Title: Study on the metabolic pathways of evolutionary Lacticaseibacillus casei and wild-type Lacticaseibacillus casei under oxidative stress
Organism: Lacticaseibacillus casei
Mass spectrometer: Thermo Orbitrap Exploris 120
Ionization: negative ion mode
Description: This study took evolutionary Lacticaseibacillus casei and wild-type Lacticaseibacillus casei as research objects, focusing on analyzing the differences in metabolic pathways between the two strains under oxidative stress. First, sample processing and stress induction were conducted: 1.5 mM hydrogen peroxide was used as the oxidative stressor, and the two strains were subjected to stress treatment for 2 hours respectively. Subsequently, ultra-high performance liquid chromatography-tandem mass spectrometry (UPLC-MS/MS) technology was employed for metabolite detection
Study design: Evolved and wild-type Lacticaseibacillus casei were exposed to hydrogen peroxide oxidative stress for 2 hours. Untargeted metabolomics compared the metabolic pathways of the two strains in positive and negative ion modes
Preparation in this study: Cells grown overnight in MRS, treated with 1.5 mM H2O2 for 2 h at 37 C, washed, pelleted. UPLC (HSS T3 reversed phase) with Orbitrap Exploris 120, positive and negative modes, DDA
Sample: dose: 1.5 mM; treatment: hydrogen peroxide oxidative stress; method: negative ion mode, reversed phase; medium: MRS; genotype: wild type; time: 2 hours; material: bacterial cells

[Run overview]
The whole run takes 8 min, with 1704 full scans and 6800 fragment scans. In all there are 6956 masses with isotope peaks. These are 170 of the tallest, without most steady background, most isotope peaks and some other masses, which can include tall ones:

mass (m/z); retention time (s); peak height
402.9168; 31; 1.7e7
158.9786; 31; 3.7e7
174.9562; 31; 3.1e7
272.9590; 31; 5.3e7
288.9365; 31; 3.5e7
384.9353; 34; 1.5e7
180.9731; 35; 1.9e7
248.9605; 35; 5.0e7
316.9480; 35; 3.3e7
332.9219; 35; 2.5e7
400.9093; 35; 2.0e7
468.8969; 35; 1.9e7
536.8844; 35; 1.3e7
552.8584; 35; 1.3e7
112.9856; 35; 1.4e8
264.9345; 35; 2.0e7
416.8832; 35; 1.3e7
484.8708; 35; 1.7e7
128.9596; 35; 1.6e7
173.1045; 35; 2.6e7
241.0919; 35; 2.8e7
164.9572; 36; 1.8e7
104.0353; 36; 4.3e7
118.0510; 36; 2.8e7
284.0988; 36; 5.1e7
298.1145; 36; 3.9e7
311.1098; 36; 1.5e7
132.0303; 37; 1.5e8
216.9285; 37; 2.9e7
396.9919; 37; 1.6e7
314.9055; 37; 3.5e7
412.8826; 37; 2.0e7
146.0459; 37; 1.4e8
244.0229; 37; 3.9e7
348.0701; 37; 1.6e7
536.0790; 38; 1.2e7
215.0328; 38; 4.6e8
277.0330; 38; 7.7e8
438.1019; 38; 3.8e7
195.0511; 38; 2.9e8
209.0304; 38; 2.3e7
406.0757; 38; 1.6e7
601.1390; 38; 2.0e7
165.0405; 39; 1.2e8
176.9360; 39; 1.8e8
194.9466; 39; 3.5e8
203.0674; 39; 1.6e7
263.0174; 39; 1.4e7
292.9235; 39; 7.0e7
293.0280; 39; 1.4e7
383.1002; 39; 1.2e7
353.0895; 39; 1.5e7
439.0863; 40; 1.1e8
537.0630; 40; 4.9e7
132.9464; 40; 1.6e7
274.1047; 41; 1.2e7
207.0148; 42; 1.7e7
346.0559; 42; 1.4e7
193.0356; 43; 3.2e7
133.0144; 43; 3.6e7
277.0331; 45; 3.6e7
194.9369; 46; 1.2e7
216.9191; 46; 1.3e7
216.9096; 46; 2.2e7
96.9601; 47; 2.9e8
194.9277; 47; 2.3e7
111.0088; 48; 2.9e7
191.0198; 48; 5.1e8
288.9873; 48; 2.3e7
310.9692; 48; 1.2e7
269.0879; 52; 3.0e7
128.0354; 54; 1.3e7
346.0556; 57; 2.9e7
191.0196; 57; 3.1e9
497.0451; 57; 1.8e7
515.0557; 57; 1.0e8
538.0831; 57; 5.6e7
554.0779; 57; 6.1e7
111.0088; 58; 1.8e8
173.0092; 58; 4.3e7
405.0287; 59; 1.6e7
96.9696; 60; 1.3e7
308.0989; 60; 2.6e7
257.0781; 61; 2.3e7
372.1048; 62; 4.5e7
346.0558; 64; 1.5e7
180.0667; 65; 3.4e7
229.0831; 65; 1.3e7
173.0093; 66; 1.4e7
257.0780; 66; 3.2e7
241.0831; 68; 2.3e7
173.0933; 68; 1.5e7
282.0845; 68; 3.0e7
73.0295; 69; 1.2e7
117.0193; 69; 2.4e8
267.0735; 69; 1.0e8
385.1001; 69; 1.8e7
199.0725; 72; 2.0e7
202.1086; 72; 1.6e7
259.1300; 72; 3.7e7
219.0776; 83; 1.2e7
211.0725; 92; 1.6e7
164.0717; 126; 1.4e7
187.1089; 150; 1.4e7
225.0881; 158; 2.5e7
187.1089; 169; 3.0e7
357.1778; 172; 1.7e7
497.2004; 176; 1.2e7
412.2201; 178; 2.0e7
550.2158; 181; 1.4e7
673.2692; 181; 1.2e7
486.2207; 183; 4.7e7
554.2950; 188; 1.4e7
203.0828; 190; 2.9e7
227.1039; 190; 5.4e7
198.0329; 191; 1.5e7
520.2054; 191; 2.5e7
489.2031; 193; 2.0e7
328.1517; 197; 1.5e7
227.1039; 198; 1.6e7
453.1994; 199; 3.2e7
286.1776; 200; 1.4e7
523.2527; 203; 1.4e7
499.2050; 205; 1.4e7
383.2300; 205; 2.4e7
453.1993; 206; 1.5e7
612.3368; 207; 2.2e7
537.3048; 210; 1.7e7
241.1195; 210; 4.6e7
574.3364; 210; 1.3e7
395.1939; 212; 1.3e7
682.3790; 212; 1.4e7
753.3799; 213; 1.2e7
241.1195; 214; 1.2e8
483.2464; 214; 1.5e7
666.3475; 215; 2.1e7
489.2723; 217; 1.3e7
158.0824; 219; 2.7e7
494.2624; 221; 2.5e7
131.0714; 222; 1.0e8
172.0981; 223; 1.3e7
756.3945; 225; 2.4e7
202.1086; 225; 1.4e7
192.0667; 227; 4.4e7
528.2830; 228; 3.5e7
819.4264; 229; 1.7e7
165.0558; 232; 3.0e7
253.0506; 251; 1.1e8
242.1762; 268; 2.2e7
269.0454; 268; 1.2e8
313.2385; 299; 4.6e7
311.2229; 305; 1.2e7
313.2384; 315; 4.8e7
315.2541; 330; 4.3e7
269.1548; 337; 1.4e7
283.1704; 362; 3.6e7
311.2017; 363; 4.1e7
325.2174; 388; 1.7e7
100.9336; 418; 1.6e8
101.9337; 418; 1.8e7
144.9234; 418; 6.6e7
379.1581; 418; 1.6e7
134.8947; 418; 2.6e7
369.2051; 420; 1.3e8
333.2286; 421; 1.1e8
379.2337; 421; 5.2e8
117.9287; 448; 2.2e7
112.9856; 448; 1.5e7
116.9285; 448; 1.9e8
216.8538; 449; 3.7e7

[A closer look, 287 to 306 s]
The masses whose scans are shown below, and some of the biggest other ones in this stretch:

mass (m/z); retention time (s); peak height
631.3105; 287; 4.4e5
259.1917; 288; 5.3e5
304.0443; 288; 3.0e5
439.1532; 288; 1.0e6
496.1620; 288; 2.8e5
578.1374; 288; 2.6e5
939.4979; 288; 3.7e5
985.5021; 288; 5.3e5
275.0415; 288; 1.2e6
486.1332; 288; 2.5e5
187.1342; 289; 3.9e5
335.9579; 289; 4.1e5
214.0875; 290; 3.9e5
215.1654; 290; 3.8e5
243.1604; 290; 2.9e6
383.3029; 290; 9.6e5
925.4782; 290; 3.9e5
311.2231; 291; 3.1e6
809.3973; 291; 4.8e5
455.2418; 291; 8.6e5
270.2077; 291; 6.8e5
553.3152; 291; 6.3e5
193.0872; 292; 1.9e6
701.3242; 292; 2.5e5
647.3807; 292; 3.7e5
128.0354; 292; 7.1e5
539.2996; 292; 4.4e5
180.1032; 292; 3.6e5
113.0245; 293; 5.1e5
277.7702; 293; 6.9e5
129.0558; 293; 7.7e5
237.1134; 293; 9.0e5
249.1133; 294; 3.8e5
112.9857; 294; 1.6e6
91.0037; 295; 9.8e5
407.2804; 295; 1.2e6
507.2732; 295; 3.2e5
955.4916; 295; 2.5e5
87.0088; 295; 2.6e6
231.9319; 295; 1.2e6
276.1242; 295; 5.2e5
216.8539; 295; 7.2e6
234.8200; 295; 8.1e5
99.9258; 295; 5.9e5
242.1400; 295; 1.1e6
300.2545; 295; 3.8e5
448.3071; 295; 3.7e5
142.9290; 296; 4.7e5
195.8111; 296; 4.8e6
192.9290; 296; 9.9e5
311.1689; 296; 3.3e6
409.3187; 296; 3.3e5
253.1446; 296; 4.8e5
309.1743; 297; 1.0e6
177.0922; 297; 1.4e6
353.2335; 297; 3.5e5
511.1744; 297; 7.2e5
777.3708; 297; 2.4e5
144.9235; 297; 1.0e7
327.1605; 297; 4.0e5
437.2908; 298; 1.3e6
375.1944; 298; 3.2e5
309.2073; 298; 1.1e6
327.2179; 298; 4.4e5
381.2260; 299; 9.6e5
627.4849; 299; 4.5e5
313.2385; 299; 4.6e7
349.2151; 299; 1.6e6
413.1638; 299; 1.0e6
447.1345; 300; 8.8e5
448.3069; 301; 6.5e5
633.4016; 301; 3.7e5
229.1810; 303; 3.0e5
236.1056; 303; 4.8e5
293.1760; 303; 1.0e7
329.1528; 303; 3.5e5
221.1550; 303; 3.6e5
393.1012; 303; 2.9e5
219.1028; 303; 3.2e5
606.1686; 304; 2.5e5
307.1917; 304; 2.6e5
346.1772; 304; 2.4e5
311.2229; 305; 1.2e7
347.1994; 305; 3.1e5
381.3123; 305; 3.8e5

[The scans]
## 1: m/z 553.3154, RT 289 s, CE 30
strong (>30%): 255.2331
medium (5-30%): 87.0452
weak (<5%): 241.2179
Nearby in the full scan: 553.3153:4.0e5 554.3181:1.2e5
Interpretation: Tentative composition C26H50O10P-.
Annotated peaks:
  87.0452 C4H7O2-
  255.2331 C16H31O2-

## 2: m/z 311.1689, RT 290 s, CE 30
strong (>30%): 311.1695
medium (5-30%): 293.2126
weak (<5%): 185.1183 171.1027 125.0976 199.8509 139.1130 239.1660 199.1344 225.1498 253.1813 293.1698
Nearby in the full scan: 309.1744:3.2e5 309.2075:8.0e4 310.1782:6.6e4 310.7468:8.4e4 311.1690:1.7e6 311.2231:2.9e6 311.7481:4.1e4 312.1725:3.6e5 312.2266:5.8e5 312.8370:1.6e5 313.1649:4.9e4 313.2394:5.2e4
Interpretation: Tentative composition C17H27O3S-. The call may need more than this one scan. The spectrum may be mixed.

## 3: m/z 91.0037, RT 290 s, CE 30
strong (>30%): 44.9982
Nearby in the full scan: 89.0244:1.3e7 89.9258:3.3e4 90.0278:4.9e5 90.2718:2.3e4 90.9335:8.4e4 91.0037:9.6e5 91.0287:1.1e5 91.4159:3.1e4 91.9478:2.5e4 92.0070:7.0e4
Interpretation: The ion is C2H3O4-. A better scan would help confirm this.
Annotated peaks:
  44.9982 CHO2- loss of CH2O2

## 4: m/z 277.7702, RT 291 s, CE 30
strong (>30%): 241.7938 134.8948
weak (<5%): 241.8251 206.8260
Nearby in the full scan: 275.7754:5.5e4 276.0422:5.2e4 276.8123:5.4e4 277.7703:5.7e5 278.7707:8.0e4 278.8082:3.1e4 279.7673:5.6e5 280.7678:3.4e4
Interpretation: Likely inorganic or metal-containing ion.

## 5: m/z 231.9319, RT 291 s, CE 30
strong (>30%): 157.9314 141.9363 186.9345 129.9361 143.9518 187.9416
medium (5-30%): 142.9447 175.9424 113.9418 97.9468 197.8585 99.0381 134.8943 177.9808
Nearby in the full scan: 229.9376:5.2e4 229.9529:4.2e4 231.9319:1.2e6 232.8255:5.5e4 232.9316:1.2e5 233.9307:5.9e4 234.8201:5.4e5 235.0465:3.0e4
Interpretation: Likely inorganic or metal-containing ion.

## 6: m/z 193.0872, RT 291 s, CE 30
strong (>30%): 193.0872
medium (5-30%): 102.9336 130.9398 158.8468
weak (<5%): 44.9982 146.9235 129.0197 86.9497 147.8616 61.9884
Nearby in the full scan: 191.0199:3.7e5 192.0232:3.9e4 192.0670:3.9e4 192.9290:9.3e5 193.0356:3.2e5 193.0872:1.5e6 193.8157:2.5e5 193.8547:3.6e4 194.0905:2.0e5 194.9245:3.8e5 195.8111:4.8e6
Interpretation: Likely inorganic or metal-containing ion. The spectrum may be mixed.

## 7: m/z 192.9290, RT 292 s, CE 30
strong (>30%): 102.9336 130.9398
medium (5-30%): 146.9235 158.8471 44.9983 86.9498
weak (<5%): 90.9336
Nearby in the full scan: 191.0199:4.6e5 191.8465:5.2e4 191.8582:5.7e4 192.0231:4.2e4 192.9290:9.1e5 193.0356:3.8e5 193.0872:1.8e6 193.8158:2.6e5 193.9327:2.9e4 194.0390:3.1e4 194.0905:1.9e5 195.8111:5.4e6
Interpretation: Likely inorganic or metal-containing ion. The spectrum may be mixed.

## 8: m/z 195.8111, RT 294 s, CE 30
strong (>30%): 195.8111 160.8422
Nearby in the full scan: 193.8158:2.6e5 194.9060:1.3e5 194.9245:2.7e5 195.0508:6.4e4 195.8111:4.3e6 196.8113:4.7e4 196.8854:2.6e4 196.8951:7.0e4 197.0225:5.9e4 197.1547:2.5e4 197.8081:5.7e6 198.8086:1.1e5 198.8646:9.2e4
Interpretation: Likely inorganic or metal-containing ion. A better scan would help confirm this.

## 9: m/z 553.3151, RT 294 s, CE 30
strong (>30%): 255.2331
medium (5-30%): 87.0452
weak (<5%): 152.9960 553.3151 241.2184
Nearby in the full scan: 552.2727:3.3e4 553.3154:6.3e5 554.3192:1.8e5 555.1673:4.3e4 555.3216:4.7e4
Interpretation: Tentative composition C26H50O10P-.
Annotated peaks:
  87.0452 C4H7O2-
  152.9960 C3H6O5P-
  255.2331 C16H31O2-
  553.3151 C26H50O10P- precursor

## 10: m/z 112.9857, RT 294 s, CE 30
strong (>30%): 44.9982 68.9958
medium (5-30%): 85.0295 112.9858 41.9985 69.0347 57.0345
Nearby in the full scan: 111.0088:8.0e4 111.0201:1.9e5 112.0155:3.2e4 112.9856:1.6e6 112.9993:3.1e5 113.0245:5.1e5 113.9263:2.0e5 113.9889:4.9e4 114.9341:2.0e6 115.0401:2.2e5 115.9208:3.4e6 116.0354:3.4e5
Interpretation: The ion is C2F3O2-.

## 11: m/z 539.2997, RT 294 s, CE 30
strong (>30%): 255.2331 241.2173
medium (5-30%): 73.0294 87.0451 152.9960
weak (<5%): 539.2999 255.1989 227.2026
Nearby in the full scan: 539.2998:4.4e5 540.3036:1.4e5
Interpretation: C25H48O10P-; most likely C25H49O10P as [M-H]-. No structure assigned. Likely class: Glycerophospholipids.
Annotated peaks:
  73.0294 C3H5O2-
  87.0451 C4H7O2-
  152.9960 C3H6O5P-
  241.2173 C15H29O2-
  255.2331 C16H31O2-
  539.2999 C25H48O10P- precursor

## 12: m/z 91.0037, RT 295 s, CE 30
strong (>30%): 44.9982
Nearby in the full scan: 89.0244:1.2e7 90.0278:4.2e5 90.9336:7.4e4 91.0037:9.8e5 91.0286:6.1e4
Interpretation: The ion is C2H3O4-. A better scan would help confirm this.
Annotated peaks:
  44.9982 CHO2- loss of CH2O2

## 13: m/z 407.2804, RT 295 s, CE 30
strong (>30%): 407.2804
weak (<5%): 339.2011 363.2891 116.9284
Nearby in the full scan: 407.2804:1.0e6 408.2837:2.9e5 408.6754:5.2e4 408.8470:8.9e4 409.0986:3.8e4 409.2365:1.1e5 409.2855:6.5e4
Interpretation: Tentative composition C24H39O5-.

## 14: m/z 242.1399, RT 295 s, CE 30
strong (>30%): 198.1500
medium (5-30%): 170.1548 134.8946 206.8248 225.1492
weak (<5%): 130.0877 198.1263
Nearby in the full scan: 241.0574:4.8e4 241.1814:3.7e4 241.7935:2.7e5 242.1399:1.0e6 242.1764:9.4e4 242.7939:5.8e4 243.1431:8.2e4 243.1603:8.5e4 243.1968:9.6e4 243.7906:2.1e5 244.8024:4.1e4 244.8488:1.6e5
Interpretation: C12H20NO4-; most likely C12H21NO4 as [M-H]-. No structure assigned. Likely class: Carboxylic acids and derivatives.
Annotated peaks:
  130.0877 C6H12NO2- loss of C6H8O2
  170.1548 C10H20NO- loss of C2O3
  198.1500 C11H20NO2- loss of CO2

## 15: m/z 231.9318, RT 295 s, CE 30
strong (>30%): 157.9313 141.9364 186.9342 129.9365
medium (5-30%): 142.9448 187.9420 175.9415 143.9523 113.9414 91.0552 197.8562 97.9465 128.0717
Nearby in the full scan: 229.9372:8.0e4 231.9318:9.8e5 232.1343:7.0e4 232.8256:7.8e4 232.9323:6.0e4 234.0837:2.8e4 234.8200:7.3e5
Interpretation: Likely inorganic or metal-containing ion.

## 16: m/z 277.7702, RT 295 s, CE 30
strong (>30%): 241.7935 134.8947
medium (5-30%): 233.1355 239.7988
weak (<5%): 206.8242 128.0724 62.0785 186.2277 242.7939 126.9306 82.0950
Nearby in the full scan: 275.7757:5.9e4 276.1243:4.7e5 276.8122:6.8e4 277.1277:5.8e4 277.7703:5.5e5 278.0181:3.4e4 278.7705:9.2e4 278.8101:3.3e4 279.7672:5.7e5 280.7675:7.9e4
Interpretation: Likely inorganic or metal-containing ion.

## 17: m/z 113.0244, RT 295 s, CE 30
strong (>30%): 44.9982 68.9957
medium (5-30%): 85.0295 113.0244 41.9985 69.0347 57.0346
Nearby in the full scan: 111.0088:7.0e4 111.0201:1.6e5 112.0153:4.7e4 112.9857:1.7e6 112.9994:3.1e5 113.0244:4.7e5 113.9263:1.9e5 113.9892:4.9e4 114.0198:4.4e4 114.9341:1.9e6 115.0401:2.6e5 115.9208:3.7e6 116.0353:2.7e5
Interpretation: The ion is C5H5O3-.
Annotated peaks:
  44.9982 CHO2- loss of C4H4O
  57.0346 C3H5O- loss of C2O2
  69.0347 C4H5O- loss of CO2
  85.0295 C4H5O2- loss of CO
  113.0244 C5H5O3- precursor

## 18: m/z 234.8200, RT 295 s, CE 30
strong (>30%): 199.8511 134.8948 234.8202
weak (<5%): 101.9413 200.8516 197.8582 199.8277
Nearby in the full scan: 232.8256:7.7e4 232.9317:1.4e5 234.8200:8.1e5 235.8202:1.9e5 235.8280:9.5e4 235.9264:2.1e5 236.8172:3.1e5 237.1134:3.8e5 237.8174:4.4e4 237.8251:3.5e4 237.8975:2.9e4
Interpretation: Likely inorganic or metal-containing ion.

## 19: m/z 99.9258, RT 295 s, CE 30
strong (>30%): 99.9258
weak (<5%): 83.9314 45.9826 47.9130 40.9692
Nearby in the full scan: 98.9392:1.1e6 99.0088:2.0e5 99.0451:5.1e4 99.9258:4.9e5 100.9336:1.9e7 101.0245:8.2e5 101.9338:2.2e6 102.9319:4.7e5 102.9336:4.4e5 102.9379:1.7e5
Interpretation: Likely inorganic or metal-containing ion.

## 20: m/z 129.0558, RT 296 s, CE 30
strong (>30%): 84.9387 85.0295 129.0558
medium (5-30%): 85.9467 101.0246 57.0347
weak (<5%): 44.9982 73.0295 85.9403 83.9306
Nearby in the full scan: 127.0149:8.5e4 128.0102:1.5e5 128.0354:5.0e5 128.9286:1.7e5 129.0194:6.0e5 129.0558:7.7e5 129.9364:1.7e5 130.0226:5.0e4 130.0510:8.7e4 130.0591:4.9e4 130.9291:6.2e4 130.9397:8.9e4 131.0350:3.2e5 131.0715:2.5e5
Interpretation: The ion is C6H9O3-. The spectrum may be mixed.

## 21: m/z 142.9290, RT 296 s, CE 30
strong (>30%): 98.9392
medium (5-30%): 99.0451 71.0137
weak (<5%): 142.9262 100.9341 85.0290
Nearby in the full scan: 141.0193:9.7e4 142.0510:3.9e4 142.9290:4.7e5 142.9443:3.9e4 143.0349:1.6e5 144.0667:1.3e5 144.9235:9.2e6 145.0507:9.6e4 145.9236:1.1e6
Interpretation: Likely inorganic or metal-containing ion.

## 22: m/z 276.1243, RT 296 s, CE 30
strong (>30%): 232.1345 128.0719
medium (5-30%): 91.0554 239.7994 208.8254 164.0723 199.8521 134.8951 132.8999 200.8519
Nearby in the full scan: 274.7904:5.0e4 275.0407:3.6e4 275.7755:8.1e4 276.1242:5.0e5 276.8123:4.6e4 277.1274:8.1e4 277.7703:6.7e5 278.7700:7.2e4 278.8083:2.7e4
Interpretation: C15H18NO4-; most likely C15H19NO4 as [M-H]-. No structure assigned. Likely class: Carboxylic acids and derivatives.
Annotated peaks:
  91.0554 C7H7- loss of C8H11NO4
  128.0719 C6H10NO2- loss of C9H8O2
  164.0723 C9H10NO2- loss of C6H8O2
  232.1345 C14H18NO2- loss of CO2
Chance of each structure for C15H19NO4 [M-H]-:
  CC(C)CC(=O)C(=O)NC(Cc1ccccc1)C(=O)O (in silico) 0.14
  CCC(C)C(=O)C(=O)NC(Cc1ccccc1)C(=O)O (in silico) 0.04
  something else 0.82

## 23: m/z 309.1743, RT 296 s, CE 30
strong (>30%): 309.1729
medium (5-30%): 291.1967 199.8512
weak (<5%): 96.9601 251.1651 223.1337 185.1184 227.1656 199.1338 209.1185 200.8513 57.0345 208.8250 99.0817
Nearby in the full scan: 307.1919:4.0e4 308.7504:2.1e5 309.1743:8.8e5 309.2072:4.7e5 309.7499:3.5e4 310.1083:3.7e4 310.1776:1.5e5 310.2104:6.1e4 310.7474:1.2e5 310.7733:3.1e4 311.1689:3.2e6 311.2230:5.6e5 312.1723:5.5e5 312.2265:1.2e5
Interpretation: Tentative composition C14H29O5S-. The call may need more than this one scan.

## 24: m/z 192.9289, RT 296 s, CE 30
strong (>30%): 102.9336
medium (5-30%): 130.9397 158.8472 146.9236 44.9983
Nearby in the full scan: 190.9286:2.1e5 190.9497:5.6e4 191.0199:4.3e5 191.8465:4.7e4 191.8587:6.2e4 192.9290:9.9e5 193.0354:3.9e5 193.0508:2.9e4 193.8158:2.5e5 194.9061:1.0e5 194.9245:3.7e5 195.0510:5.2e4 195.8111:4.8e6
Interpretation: Likely inorganic or metal-containing ion.

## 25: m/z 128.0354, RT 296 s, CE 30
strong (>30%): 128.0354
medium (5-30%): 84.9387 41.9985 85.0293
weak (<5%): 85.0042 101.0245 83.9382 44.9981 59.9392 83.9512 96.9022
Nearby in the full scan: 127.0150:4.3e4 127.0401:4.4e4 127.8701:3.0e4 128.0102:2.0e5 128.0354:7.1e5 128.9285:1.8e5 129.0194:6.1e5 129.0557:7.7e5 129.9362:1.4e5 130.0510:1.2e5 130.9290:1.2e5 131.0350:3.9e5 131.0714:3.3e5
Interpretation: The ion is C5H6NO3-.

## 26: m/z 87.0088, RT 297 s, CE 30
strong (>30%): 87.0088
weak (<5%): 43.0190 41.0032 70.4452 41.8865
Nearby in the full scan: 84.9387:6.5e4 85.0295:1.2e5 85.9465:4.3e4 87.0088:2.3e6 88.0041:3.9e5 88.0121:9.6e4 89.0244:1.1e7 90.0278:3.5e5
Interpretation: The ion is C3H3O3-.
Annotated peaks:
  41.0032 C2HO- loss of CH2O2
  43.0190 C2H3O- loss of CO2
  87.0088 C3H3O3- precursor

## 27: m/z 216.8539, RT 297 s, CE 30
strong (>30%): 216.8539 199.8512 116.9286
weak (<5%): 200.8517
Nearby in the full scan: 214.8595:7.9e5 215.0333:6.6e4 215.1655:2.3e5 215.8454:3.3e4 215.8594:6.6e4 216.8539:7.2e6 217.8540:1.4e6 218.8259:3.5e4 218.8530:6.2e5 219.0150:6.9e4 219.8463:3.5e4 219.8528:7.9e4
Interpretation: Likely inorganic or metal-containing ion.

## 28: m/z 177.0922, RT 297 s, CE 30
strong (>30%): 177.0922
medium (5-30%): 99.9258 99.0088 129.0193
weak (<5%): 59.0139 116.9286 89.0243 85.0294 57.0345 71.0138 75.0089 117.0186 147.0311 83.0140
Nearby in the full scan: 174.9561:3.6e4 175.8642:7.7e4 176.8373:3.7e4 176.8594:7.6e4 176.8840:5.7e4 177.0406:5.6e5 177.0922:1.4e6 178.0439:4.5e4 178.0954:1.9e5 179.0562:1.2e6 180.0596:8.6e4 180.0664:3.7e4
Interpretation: C11H13O2-; most likely C11H14O2 as [M-H]-. No structure assigned.

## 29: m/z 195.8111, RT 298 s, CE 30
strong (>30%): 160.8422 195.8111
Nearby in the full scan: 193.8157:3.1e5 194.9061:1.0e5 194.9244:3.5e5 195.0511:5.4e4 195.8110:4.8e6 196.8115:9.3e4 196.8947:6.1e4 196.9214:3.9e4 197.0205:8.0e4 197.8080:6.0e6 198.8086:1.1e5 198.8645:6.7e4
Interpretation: Likely inorganic or metal-containing ion.

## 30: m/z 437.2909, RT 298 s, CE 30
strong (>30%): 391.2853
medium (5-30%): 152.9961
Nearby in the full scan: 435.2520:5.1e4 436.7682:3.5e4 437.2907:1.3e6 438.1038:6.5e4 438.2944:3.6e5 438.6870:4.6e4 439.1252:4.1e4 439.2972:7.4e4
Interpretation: The ion is C25H41O6-. Likely class: Steroids and steroid derivatives.
Annotated peaks:
  391.2853 C24H39O4- loss of CH2O2

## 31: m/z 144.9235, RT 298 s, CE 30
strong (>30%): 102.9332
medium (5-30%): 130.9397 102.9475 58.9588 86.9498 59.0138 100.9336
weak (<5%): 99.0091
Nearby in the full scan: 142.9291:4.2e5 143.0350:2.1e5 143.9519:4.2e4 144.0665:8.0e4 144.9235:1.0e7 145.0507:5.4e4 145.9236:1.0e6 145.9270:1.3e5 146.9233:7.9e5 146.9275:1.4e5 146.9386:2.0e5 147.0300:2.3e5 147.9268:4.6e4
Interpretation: Likely inorganic or metal-containing ion.

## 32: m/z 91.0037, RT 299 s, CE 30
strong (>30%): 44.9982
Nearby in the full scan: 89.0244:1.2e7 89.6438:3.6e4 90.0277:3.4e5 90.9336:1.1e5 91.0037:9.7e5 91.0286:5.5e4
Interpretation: The ion is C2H3O4-. A better scan would help confirm this.
Annotated peaks:
  44.9982 CHO2- loss of CH2O2

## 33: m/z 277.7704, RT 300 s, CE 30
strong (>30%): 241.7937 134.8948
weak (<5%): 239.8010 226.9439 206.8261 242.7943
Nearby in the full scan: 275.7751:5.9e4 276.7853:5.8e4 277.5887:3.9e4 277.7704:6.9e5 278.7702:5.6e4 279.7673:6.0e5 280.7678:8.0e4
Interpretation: Likely inorganic or metal-containing ion.

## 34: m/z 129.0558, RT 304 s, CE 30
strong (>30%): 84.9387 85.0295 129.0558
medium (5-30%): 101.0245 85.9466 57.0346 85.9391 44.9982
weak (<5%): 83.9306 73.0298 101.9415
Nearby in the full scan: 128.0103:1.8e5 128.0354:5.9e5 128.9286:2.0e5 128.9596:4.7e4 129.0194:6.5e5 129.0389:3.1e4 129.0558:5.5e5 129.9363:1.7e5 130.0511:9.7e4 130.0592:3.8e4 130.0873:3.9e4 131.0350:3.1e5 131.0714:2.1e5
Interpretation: The ion is C6H9O3-. The spectrum may be mixed.
Annotated peaks:
  44.9982 CHO2- loss of C5H8O
  57.0346 C3H5O- loss of C3H4O2
  85.0295 C4H5O2- loss of C2H4O
  101.0245 C4H5O3- loss of C2H4
  129.0558 C6H9O3- precursor

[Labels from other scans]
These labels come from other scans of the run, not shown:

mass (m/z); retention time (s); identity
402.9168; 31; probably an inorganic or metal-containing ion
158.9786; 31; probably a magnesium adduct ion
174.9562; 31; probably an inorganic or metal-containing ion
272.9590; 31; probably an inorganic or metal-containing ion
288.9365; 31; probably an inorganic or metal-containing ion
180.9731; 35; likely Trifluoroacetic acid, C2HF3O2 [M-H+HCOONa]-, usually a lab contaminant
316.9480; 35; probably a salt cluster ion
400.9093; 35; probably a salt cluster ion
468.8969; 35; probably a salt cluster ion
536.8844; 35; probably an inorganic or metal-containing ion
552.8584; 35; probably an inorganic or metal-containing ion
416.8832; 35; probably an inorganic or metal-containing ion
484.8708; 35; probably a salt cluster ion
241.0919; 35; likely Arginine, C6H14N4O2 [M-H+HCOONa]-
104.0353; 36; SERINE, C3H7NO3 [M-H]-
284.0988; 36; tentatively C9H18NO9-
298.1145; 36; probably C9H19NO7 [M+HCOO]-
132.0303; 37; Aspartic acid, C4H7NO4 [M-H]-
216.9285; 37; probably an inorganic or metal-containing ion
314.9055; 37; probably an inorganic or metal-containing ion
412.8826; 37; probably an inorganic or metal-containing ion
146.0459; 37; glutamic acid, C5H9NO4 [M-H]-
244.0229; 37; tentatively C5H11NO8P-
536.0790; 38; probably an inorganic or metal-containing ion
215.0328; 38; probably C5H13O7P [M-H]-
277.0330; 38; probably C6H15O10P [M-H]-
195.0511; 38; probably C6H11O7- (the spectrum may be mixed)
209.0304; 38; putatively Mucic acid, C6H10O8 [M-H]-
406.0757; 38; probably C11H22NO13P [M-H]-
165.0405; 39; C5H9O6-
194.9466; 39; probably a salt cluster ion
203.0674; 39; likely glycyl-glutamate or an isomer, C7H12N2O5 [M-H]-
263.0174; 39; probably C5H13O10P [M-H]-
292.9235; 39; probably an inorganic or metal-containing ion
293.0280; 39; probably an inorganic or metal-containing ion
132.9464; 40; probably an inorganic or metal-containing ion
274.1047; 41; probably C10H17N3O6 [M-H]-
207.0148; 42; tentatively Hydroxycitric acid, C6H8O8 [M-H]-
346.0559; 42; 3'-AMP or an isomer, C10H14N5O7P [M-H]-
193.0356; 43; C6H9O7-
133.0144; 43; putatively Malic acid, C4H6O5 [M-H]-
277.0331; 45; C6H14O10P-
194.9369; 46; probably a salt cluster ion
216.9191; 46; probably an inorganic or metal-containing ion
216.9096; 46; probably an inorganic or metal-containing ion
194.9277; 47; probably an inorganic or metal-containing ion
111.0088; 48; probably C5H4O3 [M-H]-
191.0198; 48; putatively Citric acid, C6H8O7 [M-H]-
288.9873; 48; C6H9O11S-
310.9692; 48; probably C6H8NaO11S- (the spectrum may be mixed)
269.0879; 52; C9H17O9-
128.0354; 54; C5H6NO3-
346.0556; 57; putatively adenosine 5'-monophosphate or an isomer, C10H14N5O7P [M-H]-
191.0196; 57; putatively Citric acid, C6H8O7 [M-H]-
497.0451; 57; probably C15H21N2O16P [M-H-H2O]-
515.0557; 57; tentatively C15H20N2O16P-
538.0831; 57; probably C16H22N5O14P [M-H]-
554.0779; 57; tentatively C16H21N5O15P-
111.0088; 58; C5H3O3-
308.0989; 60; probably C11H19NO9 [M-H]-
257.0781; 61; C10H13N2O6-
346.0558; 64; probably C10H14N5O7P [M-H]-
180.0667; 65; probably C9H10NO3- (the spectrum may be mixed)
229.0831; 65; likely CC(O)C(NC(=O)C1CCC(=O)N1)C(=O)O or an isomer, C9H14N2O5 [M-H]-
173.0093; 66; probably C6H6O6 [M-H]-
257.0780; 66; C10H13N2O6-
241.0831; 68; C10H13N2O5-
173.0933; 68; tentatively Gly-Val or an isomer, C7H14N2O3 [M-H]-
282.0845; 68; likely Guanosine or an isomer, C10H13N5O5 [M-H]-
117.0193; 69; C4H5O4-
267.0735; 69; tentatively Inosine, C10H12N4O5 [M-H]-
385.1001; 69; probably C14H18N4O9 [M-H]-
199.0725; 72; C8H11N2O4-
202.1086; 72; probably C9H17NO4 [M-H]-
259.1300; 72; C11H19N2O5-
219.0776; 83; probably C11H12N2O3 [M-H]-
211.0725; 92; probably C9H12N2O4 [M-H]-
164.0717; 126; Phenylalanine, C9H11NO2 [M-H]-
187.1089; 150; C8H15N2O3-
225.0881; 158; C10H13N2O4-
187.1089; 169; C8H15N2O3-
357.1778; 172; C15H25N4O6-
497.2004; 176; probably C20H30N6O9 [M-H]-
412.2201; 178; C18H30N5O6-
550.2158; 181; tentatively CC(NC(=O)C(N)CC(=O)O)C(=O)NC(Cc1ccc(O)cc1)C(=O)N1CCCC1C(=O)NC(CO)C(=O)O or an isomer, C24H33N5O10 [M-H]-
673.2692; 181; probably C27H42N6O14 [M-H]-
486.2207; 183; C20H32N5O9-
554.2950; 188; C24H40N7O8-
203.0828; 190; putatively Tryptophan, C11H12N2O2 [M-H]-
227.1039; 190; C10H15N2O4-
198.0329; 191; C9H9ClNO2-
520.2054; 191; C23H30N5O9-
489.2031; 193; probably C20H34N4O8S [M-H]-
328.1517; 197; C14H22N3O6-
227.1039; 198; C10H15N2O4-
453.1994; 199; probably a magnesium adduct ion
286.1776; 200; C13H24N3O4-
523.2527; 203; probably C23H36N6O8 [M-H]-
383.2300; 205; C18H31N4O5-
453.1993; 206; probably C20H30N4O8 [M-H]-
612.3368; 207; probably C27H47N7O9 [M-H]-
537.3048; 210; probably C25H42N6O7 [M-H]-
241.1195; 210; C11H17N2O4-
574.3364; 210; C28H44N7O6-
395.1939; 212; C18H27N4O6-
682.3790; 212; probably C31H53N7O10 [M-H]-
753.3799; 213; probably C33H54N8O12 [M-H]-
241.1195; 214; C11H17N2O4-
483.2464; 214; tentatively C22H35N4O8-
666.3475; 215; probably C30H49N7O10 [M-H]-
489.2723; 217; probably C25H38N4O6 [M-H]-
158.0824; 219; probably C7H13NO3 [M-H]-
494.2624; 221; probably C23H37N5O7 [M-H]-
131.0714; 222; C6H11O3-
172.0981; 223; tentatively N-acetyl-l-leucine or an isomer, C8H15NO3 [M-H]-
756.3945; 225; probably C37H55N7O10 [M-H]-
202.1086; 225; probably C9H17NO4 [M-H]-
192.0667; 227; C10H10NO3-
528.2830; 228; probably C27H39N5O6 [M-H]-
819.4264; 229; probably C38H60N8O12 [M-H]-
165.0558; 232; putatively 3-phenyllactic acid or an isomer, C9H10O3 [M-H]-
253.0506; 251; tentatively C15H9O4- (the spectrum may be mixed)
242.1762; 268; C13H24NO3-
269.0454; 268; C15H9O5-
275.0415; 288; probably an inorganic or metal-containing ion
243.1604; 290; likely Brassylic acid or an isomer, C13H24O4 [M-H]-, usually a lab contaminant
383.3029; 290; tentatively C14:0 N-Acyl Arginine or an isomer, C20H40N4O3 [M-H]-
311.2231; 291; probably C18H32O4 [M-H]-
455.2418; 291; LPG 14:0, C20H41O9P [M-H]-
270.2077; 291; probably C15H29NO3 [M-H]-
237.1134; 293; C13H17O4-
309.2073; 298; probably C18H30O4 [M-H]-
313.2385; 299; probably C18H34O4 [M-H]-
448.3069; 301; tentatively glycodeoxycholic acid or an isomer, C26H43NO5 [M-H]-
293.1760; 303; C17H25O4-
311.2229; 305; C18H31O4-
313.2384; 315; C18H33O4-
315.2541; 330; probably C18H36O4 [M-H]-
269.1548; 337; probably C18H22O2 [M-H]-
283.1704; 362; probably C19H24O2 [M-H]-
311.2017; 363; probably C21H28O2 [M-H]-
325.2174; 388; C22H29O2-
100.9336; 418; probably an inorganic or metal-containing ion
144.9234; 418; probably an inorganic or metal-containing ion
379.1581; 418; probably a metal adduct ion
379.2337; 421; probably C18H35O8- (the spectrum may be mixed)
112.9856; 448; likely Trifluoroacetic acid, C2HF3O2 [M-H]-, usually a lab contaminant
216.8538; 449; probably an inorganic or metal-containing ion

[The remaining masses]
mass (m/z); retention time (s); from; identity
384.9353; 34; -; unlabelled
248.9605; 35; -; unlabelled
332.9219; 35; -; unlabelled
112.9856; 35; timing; probably [M-H]- of the molecule that gives 180.9731 (likely Trifluoroacetic acid), usually a lab contaminant
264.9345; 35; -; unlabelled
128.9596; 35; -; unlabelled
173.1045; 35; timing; probably [M-H]- of the molecule that gives 241.0919 (likely Arginine)
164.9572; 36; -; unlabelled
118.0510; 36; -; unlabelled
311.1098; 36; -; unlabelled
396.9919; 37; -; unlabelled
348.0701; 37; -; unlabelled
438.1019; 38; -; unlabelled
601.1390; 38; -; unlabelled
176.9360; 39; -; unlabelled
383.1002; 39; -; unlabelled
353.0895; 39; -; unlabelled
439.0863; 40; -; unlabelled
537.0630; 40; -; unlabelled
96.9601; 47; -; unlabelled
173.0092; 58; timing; probably [M-H-H2O]- of the molecule that gives 191.0196 (putatively Citric acid)
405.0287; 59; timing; probably [2M+Na-2H]- of the molecule that gives 191.0196 (putatively Citric acid)
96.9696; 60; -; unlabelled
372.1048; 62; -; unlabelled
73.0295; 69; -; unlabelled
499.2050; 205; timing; probably [M+HCOO]- of the molecule that gives 453.1993 (C20H30N4O8)
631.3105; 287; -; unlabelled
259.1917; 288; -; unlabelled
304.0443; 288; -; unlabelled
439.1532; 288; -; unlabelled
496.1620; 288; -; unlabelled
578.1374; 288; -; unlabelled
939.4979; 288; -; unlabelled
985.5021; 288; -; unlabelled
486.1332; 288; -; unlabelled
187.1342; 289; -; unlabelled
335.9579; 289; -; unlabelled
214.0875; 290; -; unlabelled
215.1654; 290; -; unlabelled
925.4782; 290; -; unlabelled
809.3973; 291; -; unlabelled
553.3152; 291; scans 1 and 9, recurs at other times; tentatively C26H50O10P- (perhaps background, or a peak's tail)
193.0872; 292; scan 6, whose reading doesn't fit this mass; unlabelled
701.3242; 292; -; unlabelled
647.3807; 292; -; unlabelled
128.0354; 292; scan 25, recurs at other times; probably C5H6NO3- (perhaps background, or a peak's tail)
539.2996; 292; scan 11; probably C25H49O10P [M-H]-
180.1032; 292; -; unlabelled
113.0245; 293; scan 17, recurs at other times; C5H5O3- (perhaps background, or a peak's tail)
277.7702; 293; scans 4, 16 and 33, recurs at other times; probably an inorganic or metal-containing ion (perhaps background, or a peak's tail)
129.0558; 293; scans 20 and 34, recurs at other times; probably C6H9O3- (the spectrum may be mixed) (perhaps background, or a peak's tail)
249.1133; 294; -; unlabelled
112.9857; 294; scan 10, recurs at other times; probably C2F3O2- (perhaps background, or a peak's tail)
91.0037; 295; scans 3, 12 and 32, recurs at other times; probably C2H3O4- (perhaps background, or a peak's tail)
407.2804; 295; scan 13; tentatively C24H39O5-
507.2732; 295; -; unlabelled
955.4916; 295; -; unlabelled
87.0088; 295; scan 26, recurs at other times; C3H3O3- (perhaps background, or a peak's tail)
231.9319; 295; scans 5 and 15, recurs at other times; probably an inorganic or metal-containing ion (perhaps background, or a peak's tail)
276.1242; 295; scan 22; probably C15H19NO4 [M-H]-
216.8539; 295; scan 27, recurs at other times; probably an inorganic or metal-containing ion (perhaps background, or a peak's tail)
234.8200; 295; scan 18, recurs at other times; probably an inorganic or metal-containing ion (perhaps background, or a peak's tail)
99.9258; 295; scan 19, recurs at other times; probably an inorganic or metal-containing ion (perhaps background, or a peak's tail)
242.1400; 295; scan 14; probably C12H21NO4 [M-H]-
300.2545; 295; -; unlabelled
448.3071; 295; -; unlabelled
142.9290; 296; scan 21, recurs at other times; probably an inorganic or metal-containing ion (perhaps background, or a peak's tail)
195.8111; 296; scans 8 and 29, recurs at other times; probably an inorganic or metal-containing ion (perhaps background, or a peak's tail)
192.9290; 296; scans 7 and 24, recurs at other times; probably an inorganic or metal-containing ion (perhaps background, or a peak's tail)
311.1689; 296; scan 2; tentatively C17H27O3S- (the spectrum may be mixed)
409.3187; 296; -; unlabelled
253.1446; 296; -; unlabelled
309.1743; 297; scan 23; tentatively C14H29O5S-
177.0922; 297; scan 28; probably C11H14O2 [M-H]-
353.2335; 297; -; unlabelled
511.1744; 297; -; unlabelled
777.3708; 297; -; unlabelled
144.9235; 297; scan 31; probably an inorganic or metal-containing ion
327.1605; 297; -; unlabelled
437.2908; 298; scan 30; C25H41O6-
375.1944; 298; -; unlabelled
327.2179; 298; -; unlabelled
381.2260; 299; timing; probably [M-H+HCOONa]- of the molecule that gives 313.2385 (C18H34O4)
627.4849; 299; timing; probably [2M-H]- of the molecule that gives 313.2385 (C18H34O4)
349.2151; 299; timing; probably [M+Cl]- of the molecule that gives 313.2385 (C18H34O4)
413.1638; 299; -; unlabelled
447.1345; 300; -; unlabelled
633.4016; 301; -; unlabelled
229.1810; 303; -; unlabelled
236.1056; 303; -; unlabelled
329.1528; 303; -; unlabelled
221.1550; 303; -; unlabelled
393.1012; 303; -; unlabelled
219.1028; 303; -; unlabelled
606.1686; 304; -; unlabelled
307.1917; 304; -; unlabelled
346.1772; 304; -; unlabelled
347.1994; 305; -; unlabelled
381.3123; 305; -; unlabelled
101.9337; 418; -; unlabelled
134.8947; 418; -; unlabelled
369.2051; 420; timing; probably [M+Cl]- of the molecule that gives 379.2337 (C17H34O6)
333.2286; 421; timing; probably [M-H]- of the molecule that gives 379.2337 (C17H34O6)
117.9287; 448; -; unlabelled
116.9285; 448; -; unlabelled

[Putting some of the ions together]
- At 35 s, 2 masses probably come from one molecule, likely Trifluoroacetic acid (C2HF3O2), usually a lab contaminant: 180.9731 [M-H+HCOONa]- and 112.9856 [M-H]-.
- At 35 s, 2 masses probably come from one molecule, likely Arginine (C6H14N4O2): 241.0919 [M-H+HCOONa]- and 173.1045 [M-H]-.
- At 57 s, 3 masses probably come from one molecule, putatively Citric acid (C6H8O7): 191.0196 [M-H]-, 173.0092 [M-H-H2O]- and 405.0287 [2M+Na-2H]-.
- At 206 s, 2 masses probably come from one molecule, C20H30N4O8: 453.1993 [M-H]- and 499.2050 [M+HCOO]-.
- At 299 s, 4 masses probably come from one molecule, C18H34O4: 313.2385 [M-H]-, 349.2151 [M+Cl]-, 381.2260 [M-H+HCOONa]- and 627.4849 [2M-H]-.
- At 421 s, 3 masses probably come from one molecule, C17H34O6: 379.2337 [M+HCOO]-, 333.2286 [M-H]- and 369.2051 [M+Cl]-.